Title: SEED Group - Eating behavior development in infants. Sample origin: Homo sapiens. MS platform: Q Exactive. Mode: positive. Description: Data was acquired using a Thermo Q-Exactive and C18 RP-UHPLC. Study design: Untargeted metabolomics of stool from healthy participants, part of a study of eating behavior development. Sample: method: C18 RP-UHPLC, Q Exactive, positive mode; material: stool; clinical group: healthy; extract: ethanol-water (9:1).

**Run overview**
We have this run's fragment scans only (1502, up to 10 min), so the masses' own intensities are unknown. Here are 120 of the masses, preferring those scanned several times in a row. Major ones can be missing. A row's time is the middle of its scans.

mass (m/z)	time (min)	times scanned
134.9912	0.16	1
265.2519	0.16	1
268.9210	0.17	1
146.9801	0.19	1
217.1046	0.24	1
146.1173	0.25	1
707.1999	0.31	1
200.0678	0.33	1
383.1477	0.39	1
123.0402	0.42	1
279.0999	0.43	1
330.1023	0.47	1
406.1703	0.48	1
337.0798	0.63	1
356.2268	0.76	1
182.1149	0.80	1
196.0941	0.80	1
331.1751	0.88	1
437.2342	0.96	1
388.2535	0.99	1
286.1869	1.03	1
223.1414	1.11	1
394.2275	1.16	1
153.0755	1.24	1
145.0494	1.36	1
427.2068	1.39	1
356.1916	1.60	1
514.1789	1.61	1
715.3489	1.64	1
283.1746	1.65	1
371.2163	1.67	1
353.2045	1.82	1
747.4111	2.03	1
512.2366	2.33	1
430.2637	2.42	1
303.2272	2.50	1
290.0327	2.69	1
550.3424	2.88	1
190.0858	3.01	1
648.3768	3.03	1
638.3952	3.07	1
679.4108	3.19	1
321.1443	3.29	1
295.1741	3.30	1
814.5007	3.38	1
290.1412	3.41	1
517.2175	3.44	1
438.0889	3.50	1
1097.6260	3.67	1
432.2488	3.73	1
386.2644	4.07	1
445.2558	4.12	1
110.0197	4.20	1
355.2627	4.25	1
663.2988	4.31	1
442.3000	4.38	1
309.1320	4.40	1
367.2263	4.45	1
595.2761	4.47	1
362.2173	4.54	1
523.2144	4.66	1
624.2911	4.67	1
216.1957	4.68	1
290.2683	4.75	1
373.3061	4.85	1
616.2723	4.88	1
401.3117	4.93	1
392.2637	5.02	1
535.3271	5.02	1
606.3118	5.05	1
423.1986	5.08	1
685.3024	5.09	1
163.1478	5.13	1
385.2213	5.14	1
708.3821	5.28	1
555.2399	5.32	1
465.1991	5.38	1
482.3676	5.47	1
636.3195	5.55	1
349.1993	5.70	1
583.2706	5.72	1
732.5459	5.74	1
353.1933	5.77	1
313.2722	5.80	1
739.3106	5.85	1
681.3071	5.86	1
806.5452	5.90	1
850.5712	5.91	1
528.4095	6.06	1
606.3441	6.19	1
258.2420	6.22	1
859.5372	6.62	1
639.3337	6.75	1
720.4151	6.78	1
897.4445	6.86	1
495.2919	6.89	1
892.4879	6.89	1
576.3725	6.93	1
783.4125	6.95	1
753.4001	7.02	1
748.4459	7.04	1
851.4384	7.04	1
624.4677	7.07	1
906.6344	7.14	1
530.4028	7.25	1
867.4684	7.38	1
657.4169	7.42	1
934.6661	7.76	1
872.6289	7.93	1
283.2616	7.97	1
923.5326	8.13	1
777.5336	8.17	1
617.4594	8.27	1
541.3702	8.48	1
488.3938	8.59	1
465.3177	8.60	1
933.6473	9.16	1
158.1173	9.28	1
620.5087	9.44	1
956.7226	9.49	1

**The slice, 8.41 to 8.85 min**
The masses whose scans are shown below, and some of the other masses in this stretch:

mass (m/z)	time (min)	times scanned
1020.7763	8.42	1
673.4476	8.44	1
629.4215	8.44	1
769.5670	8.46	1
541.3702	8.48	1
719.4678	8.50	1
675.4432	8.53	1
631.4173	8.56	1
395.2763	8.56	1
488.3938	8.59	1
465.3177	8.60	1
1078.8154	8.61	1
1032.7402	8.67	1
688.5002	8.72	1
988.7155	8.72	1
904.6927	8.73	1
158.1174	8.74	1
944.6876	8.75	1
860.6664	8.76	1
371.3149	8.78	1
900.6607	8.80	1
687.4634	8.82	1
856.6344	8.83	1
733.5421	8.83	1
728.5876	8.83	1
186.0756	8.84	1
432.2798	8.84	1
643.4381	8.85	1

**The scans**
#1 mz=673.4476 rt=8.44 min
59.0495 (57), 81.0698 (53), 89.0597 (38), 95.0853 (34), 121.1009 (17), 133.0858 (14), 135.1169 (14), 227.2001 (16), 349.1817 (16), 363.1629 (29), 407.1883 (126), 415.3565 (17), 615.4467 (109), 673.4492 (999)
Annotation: Tentatively CCCCCCCCCCCCCCCCCC(=O)OCCOCCOCCOCCOCCOCCOCCOCC(=O)O or a related isomer (C34H66O11, [M+Na]+). (p = 0.54). Class: Carboxylic acids and derivatives. A better scan would help confirm this.
Peak assignments:
673.4492 C34H66NaO11+ (precursor)
615.4467 C34H63O9+
407.1883 C16H32NaO10+
349.1817 C14H30NaO8+
227.2001 C14H27O2+
135.1169 C10H15+
121.1009 C9H13+
95.0853 C7H11+
89.0597 C4H9O2+
81.0698 C6H9+
59.0495 C3H7O+

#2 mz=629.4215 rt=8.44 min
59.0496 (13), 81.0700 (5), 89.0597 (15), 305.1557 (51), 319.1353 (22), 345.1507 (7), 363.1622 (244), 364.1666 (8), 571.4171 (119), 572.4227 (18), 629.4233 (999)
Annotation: Tentatively CCCCCCCCCCCCCCCCCC(=O)OCCOCCOCCOCCOCCOCCOCC(=O)O or a related isomer (C32H62O10, [M+Na]+). (p = 0.51).
Peak assignments:
629.4233 C32H62NaO10+ (precursor)
363.1622 C14H28NaO9+
319.1353 C12H24NaO8+
305.1557 C12H26NaO7+
89.0597 C4H9O2+
59.0496 C3H7O+

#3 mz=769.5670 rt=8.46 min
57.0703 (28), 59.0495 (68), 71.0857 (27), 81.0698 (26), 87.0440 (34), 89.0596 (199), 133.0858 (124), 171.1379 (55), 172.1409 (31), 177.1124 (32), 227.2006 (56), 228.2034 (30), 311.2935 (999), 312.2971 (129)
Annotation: Tentatively CCCCCCCCCCCCCCCCCC(=O)OCCOCCOCCOCCOCCOCCOCCOCCOCCOCCOCCO or a related isomer (C40H80O13, [M+H]+). (p = 0.67).
Peak assignments:
311.2935 C20H39O2+
227.2006 C14H27O2+
171.1379 C10H19O2+
89.0596 C4H9O2+
59.0495 C3H7O+

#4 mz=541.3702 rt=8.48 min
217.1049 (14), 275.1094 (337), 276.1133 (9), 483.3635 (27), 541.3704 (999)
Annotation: Likely CCCCCCCCCCCCCCCCCC(=O)OCCOCCOCCOCCOCC(=O)O or a close isomer (C28H54O8, [M+Na]+). (p = 0.79). Class: Carboxylic acids and derivatives.
Peak assignments:
541.3704 C28H54NaO8+ (precursor)
483.3635 C26H52NaO6+
275.1094 C10H20NaO7+
217.1049 C8H18NaO5+

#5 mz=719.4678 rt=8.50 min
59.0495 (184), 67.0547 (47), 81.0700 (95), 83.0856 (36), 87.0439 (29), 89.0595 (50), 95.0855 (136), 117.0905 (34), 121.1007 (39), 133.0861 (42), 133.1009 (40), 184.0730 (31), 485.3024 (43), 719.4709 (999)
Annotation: By mass alone: 121.1007 C9H13+, 95.0855 C7H11+, 89.0595 C4H9O2+, 87.0439 C4H7O2+, 83.0856 C6H11+, 81.0700 C6H9+, 67.0547 C5H7+, 59.0495 C3H7O+. Often a marker: 89.0595 (polyethylene glycol unit); isomers are possible. No confident formula. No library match.

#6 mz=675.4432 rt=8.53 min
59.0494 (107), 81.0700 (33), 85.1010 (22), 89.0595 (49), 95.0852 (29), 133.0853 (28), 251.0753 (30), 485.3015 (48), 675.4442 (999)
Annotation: By mass alone: 95.0852 C7H11+, 89.0595 C4H9O2+, 85.1010 C6H13+, 81.0700 C6H9+, 59.0494 C3H7O+. Often a marker: 89.0595 (polyethylene glycol unit); isomers are possible. No confident formula. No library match.

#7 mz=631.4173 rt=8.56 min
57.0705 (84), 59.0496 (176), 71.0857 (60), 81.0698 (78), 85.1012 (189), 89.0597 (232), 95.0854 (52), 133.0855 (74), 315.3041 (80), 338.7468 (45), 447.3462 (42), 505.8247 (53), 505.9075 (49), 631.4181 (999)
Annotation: By mass alone: 95.0854 C7H11+, 89.0597 C4H9O2+, 85.1012 C6H13+, 81.0698 C6H9+, 71.0857 C5H11+, 59.0496 C3H7O+, 57.0705 C4H9+. Often a marker: 89.0597 (polyethylene glycol unit); isomers are possible. Ranked ion formulas (unconfirmed): C35H60NaO8+, score 0.19; C37H59O8+, score 0.17. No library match.

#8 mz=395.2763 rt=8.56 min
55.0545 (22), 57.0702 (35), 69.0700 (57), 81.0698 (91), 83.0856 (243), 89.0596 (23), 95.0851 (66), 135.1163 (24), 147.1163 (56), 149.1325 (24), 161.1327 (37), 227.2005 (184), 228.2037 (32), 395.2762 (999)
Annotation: By mass alone: 161.1327 C12H17+, 149.1325 C11H17+, 147.1163 C11H15+, 135.1163 C10H15+, 95.0851 C7H11+, 89.0596 C4H9O2+, 83.0856 C6H11+, 81.0698 C6H9+, 69.0700 C5H9+, 57.0702 C4H9+, 55.0545 C4H7+. No confident formula. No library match.

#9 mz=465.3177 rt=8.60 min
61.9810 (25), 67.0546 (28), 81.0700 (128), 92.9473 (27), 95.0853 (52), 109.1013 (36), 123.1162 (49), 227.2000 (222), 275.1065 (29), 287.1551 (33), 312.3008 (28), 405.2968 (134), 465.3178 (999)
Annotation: C25H46NaO6+; most likely C25H46O6 as [M+Na]+. No structure assigned. A better scan would help confirm this. (p = 0.92).
Peak assignments:
465.3178 C25H46NaO6+ (precursor)
405.2968 C23H42NaO4+
227.2000 C14H27O2+
123.1162 C9H15+
109.1013 C8H13+
95.0853 C7H11+
81.0700 C6H9+
67.0546 C5H7+
Possible structures for C25H46O6 [M+Na]+ (probability):
CCCCCCCCCCCCCCCCC(OC(C)=O)C(COC(C)=O)OC(C)=O (in silico) (0.08)
something else (0.92)

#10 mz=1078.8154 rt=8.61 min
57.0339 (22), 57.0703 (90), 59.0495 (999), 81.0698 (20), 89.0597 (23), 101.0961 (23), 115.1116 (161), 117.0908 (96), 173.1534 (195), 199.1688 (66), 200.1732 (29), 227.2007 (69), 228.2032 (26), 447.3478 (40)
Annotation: By mass alone: 173.1534 C10H21O2+, 117.0908 C6H13O2+, 115.1116 C7H15O+, 59.0495 C3H7O+, 57.0703 C4H9+. No confident formula. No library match.

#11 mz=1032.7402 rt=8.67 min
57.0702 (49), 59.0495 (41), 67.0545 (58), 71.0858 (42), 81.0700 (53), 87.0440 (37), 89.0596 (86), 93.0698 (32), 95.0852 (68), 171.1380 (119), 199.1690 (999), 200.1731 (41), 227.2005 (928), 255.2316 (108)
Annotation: By mass alone: 171.1380 C10H19O2+, 95.0852 C7H11+, 89.0596 C4H9O2+, 81.0700 C6H9+, 67.0545 C5H7+. No confident formula. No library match.

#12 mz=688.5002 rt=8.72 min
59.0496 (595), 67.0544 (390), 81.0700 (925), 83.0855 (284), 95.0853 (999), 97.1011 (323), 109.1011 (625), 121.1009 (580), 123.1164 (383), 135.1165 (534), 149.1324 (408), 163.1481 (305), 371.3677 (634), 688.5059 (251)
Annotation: Tentative composition C37H70NO10+. This ion alone may not settle the call. (p = 0.65).
Peak assignments:
688.5059 C37H70NO10+ (precursor)
371.3677 C27H47+
163.1481 C12H19+
149.1324 C11H17+
135.1165 C10H15+
123.1164 C9H15+
121.1009 C9H13+
109.1011 C8H13+
97.1011 C7H13+
95.0853 C7H11+
83.0855 C6H11+
81.0700 C6H9+
67.0544 C5H7+
59.0496 C3H7O+

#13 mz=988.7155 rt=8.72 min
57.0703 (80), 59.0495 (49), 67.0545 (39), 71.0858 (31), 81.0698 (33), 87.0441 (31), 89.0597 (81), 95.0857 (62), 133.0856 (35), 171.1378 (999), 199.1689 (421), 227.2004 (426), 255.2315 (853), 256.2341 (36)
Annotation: Tentative composition C50H102NO17+. (p = 0.68).
Peak assignments:
255.2315 C16H31O2+
227.2004 C14H27O2+
199.1689 C12H23O2+
171.1378 C10H19O2+
95.0857 C7H11+
89.0597 C4H9O2+
59.0495 C3H7O+
57.0703 C4H9+
Possible structures for C50H98O17 [M+NH4]+ (probability):
CCCCCCCCCCCCCC(=O)OCCOCCOCCOCCOCCOCCOCCOCCOCCOCCOCCOCCOCCOCCOC(=O)CCCCCCC (in silico) (0.17)
something else (0.83)

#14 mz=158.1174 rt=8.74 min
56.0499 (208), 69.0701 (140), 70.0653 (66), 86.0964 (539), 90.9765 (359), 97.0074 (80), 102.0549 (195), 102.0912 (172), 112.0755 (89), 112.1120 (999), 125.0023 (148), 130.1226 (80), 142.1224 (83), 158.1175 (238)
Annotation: C8H16NO2+; most likely C8H15NO2 as [M+H]+. No structure assigned. (p = 0.88). Class: Carboxylic acids and derivatives.
Peak assignments:
158.1175 C8H16NO2+ (precursor)
130.1226 C7H16NO+
112.1120 C7H14N+
112.0755 C6H10NO+
102.0912 C5H12NO+
102.0549 C4H8NO2+
86.0964 C5H12N+
70.0653 C4H8N+
69.0701 C5H9+
56.0499 C3H6N+
Possible structures for C8H15NO2 [M+H]+ (probability):
2-(ethenylamino)-4-methylpentanoic acid, C=CNC(CC(C)C)C(=O)O (0.07)
2-methyl-4-(2-methylpropyl)-1,3-oxazolidin-5-one, CC(C)CC1NC(C)OC1=O (0.07)
something else (0.86)

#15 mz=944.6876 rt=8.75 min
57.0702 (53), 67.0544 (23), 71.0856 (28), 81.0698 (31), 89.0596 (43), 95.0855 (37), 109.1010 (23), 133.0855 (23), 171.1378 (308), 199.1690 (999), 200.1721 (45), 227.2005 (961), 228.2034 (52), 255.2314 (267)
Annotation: C48H98NO16+; most likely C48H94O16 as [M+NH4]+. No structure assigned. (p = 0.88). Class: Glycerolipids.
Peak assignments:
255.2314 C16H31O2+
227.2005 C14H27O2+
199.1690 C12H23O2+
171.1378 C10H19O2+
89.0596 C4H9O2+
57.0702 C4H9+
Possible structures for C48H94O16 [M+NH4]+ (probability):
CCCCCCCCCCCCCC(=O)OCCOCCOCCOCCOCCOCCOCCOCCOCCOCCOCCOCCOCCOC(=O)CCCCCCC (in silico) (0.11)
CCCCCCCCCCCC(=O)OCCOCCOCCOCCOCCOCCOCCOCCOCCOCCOCCOCCOCCOC(=O)CCCCCCCCC (in silico) (0.10)
something else (0.79)

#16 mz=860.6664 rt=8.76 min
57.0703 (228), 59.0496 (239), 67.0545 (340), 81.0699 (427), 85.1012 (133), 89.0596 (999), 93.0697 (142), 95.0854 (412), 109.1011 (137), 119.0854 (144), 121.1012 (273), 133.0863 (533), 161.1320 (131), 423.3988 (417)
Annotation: Tentative composition C44H94NO14+. (p = 0.67).
Peak assignments:
423.3988 C31H51+
161.1320 C12H17+
121.1012 C9H13+
119.0854 C9H11+
109.1011 C8H13+
95.0854 C7H11+
93.0697 C7H9+
89.0596 C4H9O2+
85.1012 C6H13+
81.0699 C6H9+
67.0545 C5H7+
59.0496 C3H7O+
57.0703 C4H9+
Possible structures for C44H90O14 [M+NH4]+ (probability):
CCCCCCCCCCCCCCCCCCOCCOCCOCCOCCOCCOCCOCCOCCOCCOCCOCCOCCOCCO (0.29)
something else (0.71)

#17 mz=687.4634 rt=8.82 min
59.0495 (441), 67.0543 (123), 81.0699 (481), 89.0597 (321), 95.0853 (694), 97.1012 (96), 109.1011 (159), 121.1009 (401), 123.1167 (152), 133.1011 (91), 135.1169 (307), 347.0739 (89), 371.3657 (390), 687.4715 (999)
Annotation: By mass alone: 135.1169 C10H15+, 123.1167 C9H15+, 121.1009 C9H13+, 109.1011 C8H13+, 97.1012 C7H13+, 95.0853 C7H11+, 89.0597 C4H9O2+, 81.0699 C6H9+, 67.0543 C5H7+, 59.0495 C3H7O+. Often a marker: 89.0597 (polyethylene glycol unit); isomers are possible. Ranked ion formulas (unconfirmed): C37H67O11+, score 0.12. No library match.

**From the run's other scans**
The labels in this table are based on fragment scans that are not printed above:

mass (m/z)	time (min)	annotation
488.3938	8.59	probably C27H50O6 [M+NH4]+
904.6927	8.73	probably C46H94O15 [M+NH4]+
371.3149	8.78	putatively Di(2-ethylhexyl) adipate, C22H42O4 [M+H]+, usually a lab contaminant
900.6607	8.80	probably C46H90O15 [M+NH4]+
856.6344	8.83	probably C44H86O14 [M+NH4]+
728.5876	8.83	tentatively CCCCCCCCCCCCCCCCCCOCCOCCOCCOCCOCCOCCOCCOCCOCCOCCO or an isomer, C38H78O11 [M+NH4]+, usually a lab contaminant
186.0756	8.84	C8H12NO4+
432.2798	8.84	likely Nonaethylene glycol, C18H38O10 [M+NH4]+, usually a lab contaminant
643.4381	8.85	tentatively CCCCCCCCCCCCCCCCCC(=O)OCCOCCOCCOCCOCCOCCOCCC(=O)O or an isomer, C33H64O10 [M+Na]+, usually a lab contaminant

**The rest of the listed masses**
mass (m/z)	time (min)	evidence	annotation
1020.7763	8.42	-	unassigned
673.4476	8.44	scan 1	tentatively CCCCCCCCCCCCCCCCCC(=O)OCCOCCOCCOCCOCCOCCOCCOCC(=O)O or an isomer, C34H66O11 [M+Na]+, usually a lab contaminant
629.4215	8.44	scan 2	tentatively CCCCCCCCCCCCCCCCCC(=O)OCCOCCOCCOCCOCCOCCOCC(=O)O or an isomer, C32H62O10 [M+Na]+, usually a lab contaminant
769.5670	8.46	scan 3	tentatively CCCCCCCCCCCCCCCCCC(=O)OCCOCCOCCOCCOCCOCCOCCOCCOCCOCCOCCO or an isomer, C40H80O13 [M+H]+, usually a lab contaminant
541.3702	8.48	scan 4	likely CCCCCCCCCCCCCCCCCC(=O)OCCOCCOCCOCCOCC(=O)O or an isomer, C28H54O8 [M+Na]+, usually a lab contaminant
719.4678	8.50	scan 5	unassigned
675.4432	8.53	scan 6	unassigned
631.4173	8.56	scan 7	unassigned
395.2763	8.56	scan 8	unassigned
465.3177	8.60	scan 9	probably C25H46O6 [M+Na]+
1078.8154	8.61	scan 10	unassigned
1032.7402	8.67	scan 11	unassigned
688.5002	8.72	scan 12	tentatively C37H70NO10+
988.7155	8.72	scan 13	tentatively C50H102NO17+
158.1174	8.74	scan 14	probably C8H15NO2 [M+H]+
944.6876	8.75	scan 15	probably C48H94O16 [M+NH4]+
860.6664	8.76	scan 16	tentatively C44H94NO14+
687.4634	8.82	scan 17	unassigned
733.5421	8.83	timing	probably [M+Na]+ of the molecule that gives 728.5876 (C38H78O11), usually a lab contaminant

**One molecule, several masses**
- At 8.83 min, 2 masses probably come from one molecule, tentatively CCCCCCCCCCCCCCCCCCOCCOCCOCCOCCOCCOCCOCCOCCOCCOCCO or an isomer (C38H78O11), usually a lab contaminant: 728.5876 [M+NH4]+ and 733.5421 [M+Na]+.